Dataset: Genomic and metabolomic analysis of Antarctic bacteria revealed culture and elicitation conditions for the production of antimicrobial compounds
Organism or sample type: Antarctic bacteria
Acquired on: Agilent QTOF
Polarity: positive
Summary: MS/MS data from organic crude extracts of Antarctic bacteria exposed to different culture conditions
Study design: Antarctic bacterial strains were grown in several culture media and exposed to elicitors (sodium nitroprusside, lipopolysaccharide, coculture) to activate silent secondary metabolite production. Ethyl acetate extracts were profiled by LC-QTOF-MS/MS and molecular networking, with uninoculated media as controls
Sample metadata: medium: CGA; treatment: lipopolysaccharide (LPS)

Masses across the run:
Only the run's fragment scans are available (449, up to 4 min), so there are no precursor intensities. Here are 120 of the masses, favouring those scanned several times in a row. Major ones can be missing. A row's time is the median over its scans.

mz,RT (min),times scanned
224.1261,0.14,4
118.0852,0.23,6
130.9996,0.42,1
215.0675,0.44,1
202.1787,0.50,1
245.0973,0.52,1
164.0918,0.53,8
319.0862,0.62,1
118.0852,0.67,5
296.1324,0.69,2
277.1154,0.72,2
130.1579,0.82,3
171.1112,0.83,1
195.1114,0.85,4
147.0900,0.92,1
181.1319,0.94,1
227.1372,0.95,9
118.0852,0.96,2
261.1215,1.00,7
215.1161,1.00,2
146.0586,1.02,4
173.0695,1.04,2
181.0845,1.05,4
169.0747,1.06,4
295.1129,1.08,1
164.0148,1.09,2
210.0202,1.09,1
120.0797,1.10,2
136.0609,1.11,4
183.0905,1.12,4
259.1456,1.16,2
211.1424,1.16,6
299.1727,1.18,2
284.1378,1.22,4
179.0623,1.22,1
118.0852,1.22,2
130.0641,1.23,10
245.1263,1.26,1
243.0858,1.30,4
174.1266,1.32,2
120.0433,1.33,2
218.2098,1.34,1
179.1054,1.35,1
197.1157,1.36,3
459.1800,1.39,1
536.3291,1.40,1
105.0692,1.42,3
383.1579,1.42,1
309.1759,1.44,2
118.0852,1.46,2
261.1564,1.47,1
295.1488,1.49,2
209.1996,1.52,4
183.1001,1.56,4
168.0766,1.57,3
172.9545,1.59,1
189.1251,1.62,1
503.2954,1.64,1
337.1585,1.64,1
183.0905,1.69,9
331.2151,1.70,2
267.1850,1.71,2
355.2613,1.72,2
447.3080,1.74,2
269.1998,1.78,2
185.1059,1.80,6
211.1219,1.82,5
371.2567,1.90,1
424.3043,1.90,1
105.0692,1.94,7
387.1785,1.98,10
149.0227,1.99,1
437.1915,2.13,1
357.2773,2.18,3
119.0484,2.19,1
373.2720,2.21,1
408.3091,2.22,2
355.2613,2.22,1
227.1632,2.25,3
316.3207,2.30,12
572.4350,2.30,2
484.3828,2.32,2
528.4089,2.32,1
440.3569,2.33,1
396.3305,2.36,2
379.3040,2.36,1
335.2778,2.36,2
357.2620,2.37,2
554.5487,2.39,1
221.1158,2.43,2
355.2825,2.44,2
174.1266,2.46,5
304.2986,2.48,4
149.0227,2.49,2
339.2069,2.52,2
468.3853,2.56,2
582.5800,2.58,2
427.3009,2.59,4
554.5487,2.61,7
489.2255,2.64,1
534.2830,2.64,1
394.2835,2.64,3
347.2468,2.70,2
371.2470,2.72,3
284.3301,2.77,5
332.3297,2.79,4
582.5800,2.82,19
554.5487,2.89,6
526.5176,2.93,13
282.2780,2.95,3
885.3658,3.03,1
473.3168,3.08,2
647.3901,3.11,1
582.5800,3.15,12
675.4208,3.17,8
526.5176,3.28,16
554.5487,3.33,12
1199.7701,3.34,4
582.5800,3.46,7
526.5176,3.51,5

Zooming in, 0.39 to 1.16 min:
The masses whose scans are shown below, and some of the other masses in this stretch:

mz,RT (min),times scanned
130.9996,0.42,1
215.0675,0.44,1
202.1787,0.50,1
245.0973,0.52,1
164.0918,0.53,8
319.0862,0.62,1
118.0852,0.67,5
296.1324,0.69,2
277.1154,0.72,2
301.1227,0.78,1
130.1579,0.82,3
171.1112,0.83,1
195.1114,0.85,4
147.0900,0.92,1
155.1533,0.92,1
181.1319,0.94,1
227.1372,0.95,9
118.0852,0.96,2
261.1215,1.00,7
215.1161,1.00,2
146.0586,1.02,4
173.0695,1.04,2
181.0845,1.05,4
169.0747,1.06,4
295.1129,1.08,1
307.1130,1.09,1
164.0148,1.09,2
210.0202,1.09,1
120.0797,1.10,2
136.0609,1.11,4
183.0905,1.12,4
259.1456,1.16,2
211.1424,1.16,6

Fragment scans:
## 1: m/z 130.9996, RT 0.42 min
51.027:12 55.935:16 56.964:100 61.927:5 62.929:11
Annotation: Likely inorganic or metal-containing ion. (p = 0.80)

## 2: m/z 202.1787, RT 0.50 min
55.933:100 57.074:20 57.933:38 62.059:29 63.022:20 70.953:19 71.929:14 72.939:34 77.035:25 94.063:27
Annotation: Best ion formula, uncertain: C11H24NO2+. A better scan would help confirm this. Much of the strong signal is not assigned to this ion.

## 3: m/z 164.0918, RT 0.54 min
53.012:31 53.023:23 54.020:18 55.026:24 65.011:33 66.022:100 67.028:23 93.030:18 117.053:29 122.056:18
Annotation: [M+H]+ of C7H9N5; best candidate, uncertain: 6-dimethylaminopurine, CN(C)c1ncnc2nc[nH]c12. A better scan would help confirm this. (p = 0.67).
Ranked candidates for C7H9N5 [M+H]+: 0.67 6-dimethylaminopurine, CN(C)c1ncnc2nc[nH]c12 | 0.03 N,N-dimethylpurin-4-amine, CN(C)C12N=CN=CC1=NC=N2 | 0.30 other
Assigned peaks: 67.028: C3H3N2+ (loss of C4H7N3) | 53.012: C2HN2+

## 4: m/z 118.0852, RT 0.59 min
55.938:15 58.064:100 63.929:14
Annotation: Ion formula C5H12NO2+; adduct and structure open. (p = 0.98). Likely class: Carboxylic acids and derivatives.
Assigned peaks: 58.064: C3H8N+ (loss of C2H4O2)

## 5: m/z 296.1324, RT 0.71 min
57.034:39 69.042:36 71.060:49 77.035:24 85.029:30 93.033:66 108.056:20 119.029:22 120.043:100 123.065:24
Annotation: Likely N6,N6-Dimethyladenosine, CN(C)c1ncnc2c1ncn2C1OC(CO)C(O)C1O (C12H17N5O4, [M+H]+). A better scan would help confirm this. (p = 0.71).
Ranked candidates for C12H17N5O4 [M+H]+: 0.71 N6,N6-Dimethyladenosine, CN(C)c1ncnc2c1ncn2C1OC(CO)C(O)C1O | 0.29 other
Assigned peaks: 120.043: C7H6NO+ | 108.056: C5H6N3+ | 93.033: C6H5O+ | 85.029: C4H5O2+ | 71.060: C3H7N2+ | 57.034: C3H5O+

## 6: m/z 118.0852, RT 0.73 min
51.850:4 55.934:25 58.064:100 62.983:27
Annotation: Ion formula C5H12NO2+; adduct and structure open. (p = 0.96).
Assigned peaks: 58.064: C3H8N+ (loss of C2H4O2)

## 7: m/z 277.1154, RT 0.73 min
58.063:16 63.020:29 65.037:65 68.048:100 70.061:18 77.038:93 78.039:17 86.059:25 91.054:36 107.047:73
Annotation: Tentatively cyclo(3-Hydroxy-Pro-Tyr), O=C1NC(Cc2ccc(O)cc2)C(=O)N2CC(O)CC12 or a related isomer (C14H16N2O4, [M+H]+). (p = 0.59). Likely class: Carboxylic acids and derivatives.
Assigned peaks: 107.047: C7H7O+ | 91.054: C7H7+ | 86.059: C4H8NO+ | 77.038: C6H5+ | 68.048: C4H6N+ | 65.037: C5H5+ | 58.063: C3H8N+

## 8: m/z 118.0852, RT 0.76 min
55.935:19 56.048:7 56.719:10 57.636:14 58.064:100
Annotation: Ion formula C5H12NO2+; adduct and structure open. (p = 0.92).
Assigned peaks: 58.064: C3H8N+ (loss of C2H4O2) | 56.048: C3H6N+ (loss of C2H6O2)

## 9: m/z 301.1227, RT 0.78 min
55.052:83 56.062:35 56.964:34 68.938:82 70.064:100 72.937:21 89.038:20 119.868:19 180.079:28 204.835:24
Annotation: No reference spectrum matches. No confident formula. Fragments with one fitting formula: 89.038 C7H5+, 70.064 C4H8N+.

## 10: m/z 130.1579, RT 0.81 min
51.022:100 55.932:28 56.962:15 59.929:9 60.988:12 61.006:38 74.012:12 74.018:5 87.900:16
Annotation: Best ion formula, uncertain: C8H20N+.

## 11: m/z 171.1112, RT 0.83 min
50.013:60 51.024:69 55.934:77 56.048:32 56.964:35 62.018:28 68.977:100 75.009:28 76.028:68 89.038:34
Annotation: Best ion formula, uncertain: C8H15N2O2+. A better scan would help confirm this. Much of the strong signal is not assigned to this ion.

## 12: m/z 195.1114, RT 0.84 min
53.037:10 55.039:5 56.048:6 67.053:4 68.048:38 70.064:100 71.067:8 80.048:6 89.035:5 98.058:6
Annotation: [M+H]+ of C10H14N2O2; probably O=C1C2CCCN2C(=O)C2CCCN12 or a near isomer. (p = 0.72).
Assigned peaks: 89.035: C2H5N2O2+ | 80.048: C5H6N+ | 70.064: C4H8N+ | 68.048: C4H6N+ | 67.053: C5H7+ | 56.048: C3H6N+ | 53.037: C4H5+

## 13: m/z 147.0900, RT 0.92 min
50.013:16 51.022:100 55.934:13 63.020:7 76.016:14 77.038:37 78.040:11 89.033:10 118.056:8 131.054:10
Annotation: C9H11N2+; most likely C9H10N2 as [M+H]+. No structure assigned. A better scan would help confirm this. (p = 0.90).
Ranked candidates for C9H10N2 [M+H]+: 0.32 Dimethylbenzimidazole, Cc1cc2nc[nH]c2cc1C | 0.04 1,3-Dimethylpyrrolo[1,2-a]pyrazine, Cc1cn2cccc2c(C)n1 | 0.03 3,4-Dimethylpyrrolo[1,2-a]pyrazine, Cc1ncc2cccn2c1C | 0.61 other
Assigned peaks: 77.038: C6H5+ (loss of C3H6N2) | 51.022: C4H3+ (loss of C5H8N2)

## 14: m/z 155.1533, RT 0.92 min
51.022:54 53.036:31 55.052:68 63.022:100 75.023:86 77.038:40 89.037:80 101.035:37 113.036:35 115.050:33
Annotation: Ion formula C9H19N2+; adduct and structure open. A better scan would help confirm this. Much of the strong signal is not assigned to this ion.

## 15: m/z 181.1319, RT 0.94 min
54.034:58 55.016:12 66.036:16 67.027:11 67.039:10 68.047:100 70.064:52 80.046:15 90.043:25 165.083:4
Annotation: Ion formula C10H17N2O+; adduct and structure open. A better scan would help confirm this. Much of the strong signal is not assigned to this ion.

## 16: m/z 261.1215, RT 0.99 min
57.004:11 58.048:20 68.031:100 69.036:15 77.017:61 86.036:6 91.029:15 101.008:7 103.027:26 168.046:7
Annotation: Ion formula C14H17N2O3+; adduct and structure open. A better scan would help confirm this. Much of the strong signal is not assigned to this ion.

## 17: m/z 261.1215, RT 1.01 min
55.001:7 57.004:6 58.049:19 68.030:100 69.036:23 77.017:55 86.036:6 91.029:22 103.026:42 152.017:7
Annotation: Ion formula C14H17N2O3+; adduct and structure open. A better scan would help confirm this. Much of the strong signal is not assigned to this ion.

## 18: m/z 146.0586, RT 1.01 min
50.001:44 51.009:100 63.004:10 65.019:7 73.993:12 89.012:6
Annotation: Best ion formula, uncertain: C9H8NO+. (p = 0.53).
Assigned peaks: 50.001: C3N+ (loss of C6H8O)

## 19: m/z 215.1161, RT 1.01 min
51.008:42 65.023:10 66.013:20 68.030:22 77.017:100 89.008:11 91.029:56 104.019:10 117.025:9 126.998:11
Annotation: Best ion formula, uncertain: C13H15N2O+. A better scan would help confirm this. Much of the strong signal is not assigned to this ion.

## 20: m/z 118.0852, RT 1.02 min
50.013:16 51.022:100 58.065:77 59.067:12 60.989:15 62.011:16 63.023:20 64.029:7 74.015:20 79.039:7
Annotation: Ion formula C5H12NO2+; adduct and structure open. A better scan would help confirm this. (p = 0.96).
Assigned peaks: 58.065: C3H8N+ (loss of C2H4O2) | 51.022: C4H3+

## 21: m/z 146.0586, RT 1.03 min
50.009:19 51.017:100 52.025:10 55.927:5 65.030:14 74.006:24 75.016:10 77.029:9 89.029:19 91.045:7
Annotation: Ion formula C9H8NO+; adduct and structure open. Much of the strong signal is not assigned to this ion.

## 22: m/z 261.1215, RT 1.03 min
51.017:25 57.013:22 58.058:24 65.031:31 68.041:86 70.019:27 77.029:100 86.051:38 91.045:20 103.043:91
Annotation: Best ion formula, uncertain: C14H17N2O3+. A better scan would help confirm this. Much of the strong signal is not assigned to this ion.

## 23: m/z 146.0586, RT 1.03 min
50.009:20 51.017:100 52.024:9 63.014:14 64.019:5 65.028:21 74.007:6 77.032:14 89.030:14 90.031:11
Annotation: Ion formula C9H8NO+; adduct and structure open. Much of the strong signal is not assigned to this ion.

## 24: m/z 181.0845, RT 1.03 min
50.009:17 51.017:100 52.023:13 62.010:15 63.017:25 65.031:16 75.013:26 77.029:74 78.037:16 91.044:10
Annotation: Best ion formula, uncertain: C10H13O3+. Much of the strong signal is not assigned to this ion.

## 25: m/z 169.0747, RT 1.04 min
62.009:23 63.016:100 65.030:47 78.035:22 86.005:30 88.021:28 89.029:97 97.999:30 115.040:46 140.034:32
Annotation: Ion formula C11H9N2+; adduct and structure open. A better scan would help confirm this. Much of the strong signal is not assigned to this ion.

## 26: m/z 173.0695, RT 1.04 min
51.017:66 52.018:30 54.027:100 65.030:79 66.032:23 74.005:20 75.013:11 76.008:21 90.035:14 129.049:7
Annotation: Best ion formula, uncertain: C10H9N2O+. A better scan would help confirm this. Much of the strong signal is not assigned to this ion.

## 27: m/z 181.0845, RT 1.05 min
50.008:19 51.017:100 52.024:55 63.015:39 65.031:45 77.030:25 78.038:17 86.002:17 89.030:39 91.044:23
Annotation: Best ion formula, uncertain: C10H13O3+. Much of the strong signal is not assigned to this ion.

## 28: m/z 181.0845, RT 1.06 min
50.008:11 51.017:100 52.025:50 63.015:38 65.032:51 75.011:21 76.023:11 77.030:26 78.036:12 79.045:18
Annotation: Best ion formula, uncertain: C10H13O3+. Much of the strong signal is not assigned to this ion.

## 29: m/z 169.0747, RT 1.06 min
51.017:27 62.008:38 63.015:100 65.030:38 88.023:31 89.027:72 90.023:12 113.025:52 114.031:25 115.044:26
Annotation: Ion formula C11H9N2+; adduct and structure open. A better scan would help confirm this. Much of the strong signal is not assigned to this ion.

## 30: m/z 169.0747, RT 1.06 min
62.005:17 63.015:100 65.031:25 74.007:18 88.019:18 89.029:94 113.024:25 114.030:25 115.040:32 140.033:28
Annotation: Ion formula C11H9N2+; adduct and structure open. A better scan would help confirm this. Much of the strong signal is not assigned to this ion.

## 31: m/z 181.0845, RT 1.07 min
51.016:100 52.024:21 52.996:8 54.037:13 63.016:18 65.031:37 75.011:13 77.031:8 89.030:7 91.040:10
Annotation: Best ion formula, uncertain: C10H13O3+. Much of the strong signal is not assigned to this ion.

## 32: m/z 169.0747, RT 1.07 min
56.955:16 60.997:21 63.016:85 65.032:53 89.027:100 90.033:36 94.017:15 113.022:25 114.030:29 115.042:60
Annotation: Ion formula C11H9N2+; adduct and structure open. A better scan would help confirm this. Much of the strong signal is not assigned to this ion.

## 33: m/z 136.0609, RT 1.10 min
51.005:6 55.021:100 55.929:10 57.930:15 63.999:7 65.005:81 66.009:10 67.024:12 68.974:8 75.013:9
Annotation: Best ion formula, uncertain: C5H6N5+. A better scan would help confirm this. Much of the strong signal is not assigned to this ion.

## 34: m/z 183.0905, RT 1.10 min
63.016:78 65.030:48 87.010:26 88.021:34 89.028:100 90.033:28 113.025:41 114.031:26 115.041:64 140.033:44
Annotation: Best ion formula, uncertain: C12H11N2+. A better scan would help confirm this. Much of the strong signal is not assigned to this ion.

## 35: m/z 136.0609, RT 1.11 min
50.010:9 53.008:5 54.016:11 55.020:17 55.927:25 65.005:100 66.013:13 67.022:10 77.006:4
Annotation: Best ion formula, uncertain: C5H6N5+. A better scan would help confirm this. Much of the strong signal is not assigned to this ion.

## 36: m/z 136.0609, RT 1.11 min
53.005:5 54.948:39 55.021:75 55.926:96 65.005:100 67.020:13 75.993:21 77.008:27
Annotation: Best ion formula, uncertain: C5H6N5+. Much of the strong signal is not assigned to this ion.

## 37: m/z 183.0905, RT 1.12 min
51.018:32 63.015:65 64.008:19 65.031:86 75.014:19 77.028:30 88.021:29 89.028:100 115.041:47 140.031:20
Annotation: Best ion formula, uncertain: C12H11N2+. A better scan would help confirm this. Much of the strong signal is not assigned to this ion.

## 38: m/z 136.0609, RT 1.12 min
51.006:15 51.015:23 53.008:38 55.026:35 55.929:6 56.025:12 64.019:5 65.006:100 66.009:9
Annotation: Best ion formula, uncertain: C5H6N5+. A better scan would help confirm this. Much of the strong signal is not assigned to this ion.

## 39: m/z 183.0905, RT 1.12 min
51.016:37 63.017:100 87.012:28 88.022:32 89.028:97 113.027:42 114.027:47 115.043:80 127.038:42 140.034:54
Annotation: Best ion formula, uncertain: C12H11N2+. A better scan would help confirm this. Much of the strong signal is not assigned to this ion.

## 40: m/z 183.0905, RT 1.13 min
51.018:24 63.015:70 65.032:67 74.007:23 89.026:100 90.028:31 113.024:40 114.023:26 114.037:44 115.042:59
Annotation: Best ion formula, uncertain: C12H11N2+. A better scan would help confirm this. Much of the strong signal is not assigned to this ion.

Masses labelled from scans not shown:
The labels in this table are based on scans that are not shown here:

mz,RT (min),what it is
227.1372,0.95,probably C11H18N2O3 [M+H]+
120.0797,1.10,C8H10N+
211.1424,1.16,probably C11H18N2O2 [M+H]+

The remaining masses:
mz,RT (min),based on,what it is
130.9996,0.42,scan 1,probably an inorganic or metal-containing ion
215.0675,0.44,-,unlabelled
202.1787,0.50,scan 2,tentatively C11H24NO2+ (the spectrum may be mixed)
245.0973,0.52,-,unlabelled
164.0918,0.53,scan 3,"tentatively 6-dimethylaminopurine, C7H9N5 [M+H]+"
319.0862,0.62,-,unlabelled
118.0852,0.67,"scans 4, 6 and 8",C5H12NO2+
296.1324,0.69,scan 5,"likely N6,N6-Dimethyladenosine, C12H17N5O4 [M+H]+"
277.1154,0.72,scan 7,"tentatively cyclo(3-Hydroxy-Pro-Tyr) or an isomer, C14H16N2O4 [M+H]+"
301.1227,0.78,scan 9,unlabelled
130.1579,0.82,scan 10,tentatively C8H20N+
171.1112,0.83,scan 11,tentatively C8H15N2O2+ (the spectrum may be mixed)
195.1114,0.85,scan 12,"likely O=C1C2CCCN2C(=O)C2CCCN12 or an isomer, C10H14N2O2 [M+H]+"
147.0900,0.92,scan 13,probably C9H10N2 [M+H]+
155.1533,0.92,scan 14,probably C9H19N2+ (the spectrum may be mixed)
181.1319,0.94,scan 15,probably C10H17N2O+ (the spectrum may be mixed)
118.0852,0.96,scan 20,probably C5H12NO2+
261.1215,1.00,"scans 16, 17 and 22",probably C14H17N2O3+ (the spectrum may be mixed)
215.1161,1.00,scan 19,tentatively C13H15N2O+ (the spectrum may be mixed)
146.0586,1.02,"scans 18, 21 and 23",tentatively C9H8NO+
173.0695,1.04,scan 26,tentatively C10H9N2O+ (the spectrum may be mixed)
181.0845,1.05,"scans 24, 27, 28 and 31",tentatively C10H13O3+ (the spectrum may be mixed)
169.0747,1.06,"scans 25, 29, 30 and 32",probably C11H9N2+ (the spectrum may be mixed)
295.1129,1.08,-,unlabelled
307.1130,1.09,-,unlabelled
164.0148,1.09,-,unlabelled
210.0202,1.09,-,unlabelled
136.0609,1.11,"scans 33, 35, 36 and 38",tentatively C5H6N5+ (the spectrum may be mixed)
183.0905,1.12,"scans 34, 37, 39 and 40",tentatively C12H11N2+ (the spectrum may be mixed)
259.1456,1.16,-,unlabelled